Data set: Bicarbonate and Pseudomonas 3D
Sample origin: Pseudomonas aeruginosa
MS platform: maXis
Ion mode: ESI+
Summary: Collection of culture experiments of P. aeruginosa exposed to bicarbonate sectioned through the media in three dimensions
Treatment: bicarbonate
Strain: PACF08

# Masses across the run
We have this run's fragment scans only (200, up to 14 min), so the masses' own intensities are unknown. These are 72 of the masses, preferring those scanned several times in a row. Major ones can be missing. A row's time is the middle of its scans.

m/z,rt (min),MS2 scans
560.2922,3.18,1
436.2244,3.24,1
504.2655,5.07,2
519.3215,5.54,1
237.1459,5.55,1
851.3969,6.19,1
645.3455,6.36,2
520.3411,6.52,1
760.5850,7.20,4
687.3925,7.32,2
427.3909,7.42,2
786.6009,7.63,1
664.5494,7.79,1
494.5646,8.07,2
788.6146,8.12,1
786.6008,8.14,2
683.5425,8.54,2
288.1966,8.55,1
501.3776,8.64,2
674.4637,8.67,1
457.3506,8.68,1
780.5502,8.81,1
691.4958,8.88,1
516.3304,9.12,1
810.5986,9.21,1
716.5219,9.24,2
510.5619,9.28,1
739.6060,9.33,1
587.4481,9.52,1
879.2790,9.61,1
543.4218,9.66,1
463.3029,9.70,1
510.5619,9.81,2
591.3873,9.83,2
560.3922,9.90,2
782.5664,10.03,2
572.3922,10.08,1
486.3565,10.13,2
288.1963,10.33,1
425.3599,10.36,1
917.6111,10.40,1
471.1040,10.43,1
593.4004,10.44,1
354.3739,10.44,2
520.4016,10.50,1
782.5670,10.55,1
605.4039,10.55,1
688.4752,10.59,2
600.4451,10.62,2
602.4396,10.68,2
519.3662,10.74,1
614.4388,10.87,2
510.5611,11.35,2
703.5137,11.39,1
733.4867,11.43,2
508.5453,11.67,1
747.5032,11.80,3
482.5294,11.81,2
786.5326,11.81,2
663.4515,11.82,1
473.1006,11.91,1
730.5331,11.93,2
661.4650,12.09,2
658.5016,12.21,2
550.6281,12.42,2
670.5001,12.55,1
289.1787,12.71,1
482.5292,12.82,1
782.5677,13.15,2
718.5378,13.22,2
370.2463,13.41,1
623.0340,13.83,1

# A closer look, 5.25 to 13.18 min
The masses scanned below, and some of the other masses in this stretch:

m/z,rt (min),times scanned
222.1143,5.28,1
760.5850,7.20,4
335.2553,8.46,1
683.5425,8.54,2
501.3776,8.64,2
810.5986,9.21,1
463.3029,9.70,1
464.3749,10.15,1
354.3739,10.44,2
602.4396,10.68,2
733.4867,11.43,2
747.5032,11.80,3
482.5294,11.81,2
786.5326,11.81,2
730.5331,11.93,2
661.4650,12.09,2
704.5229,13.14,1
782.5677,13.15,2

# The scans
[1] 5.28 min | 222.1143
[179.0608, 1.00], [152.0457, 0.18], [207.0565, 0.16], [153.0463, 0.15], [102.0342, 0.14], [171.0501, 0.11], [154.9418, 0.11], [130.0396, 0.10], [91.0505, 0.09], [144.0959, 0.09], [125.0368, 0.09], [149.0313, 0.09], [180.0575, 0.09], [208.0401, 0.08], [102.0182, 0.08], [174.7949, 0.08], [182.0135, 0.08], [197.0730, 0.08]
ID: Fragments with one fitting formula: 102.0342 C7H4N+. No formula scored well. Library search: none.

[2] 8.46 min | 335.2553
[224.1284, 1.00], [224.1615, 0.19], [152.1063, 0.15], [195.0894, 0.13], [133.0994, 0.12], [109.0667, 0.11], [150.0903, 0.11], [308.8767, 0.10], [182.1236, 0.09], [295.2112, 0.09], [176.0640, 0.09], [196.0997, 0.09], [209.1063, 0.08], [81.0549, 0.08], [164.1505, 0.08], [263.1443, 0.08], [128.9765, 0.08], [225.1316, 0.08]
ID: No formula scored well. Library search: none.

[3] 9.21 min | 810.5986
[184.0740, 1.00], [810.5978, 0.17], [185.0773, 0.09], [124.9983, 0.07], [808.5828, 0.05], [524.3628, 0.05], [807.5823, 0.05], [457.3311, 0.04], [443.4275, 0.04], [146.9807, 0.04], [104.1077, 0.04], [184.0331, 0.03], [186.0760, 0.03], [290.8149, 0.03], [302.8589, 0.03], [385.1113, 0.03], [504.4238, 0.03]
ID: Likely the lipid PC 38:4 (C46H84NO8P, [M+H]+).
Annotated peaks:
- 443.4275 = C31H55O+
- 810.5978 = C46H85NO8P+ (precursor)

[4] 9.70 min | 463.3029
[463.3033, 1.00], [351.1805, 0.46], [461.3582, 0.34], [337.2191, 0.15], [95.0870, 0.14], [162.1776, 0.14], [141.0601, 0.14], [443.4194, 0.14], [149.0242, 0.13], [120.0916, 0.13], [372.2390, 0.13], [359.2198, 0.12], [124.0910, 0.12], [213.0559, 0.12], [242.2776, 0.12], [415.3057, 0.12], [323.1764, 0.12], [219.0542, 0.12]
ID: Mass differences fit C3H9NO2 to 372.2390. No formula scored well. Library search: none.

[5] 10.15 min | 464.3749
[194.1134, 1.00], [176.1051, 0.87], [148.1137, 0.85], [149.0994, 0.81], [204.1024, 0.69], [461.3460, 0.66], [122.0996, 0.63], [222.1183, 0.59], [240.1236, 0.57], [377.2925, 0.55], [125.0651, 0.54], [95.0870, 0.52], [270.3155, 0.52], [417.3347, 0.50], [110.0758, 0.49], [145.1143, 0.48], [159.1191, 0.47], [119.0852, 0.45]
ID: Ion formula probably C28H50NO4+. This scan alone may not settle the call. Some main peaks are unassigned, so the spectrum may be mixed.

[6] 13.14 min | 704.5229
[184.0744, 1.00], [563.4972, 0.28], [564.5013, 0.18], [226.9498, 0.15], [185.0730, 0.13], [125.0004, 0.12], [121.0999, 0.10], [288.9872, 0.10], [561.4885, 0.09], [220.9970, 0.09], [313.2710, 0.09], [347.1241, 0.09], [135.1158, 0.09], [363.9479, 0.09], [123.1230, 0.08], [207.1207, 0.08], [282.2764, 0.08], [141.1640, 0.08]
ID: Ion formula probably C38H75NO8P+. Class: Glycerophospholipids.
Annotated peaks:
- 121.0999 = C9H13+
- 125.0004 = C2H6O4P+
- 135.1158 = C10H15+
- 141.1640 = C10H21+
- 207.1207 = C9H19O5+
- 313.2710 = C19H37O3+
- 347.1241 = C15H24O7P+
- 561.4885 = C36H65O4+

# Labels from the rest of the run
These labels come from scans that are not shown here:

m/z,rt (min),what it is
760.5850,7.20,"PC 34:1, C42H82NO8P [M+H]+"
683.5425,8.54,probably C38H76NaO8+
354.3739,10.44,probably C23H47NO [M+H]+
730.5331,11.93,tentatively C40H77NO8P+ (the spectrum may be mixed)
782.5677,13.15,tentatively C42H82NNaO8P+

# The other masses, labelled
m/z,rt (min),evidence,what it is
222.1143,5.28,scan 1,unknown
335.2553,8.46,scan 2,unknown
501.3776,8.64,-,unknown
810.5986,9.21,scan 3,"likely PC 38:4, C46H84NO8P [M+H]+"
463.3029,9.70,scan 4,unknown
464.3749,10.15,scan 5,tentatively C28H50NO4+ (the spectrum may be mixed)
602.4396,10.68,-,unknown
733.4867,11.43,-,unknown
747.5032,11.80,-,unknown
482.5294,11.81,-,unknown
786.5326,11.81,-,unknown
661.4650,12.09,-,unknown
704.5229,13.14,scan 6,tentatively C38H75NO8P+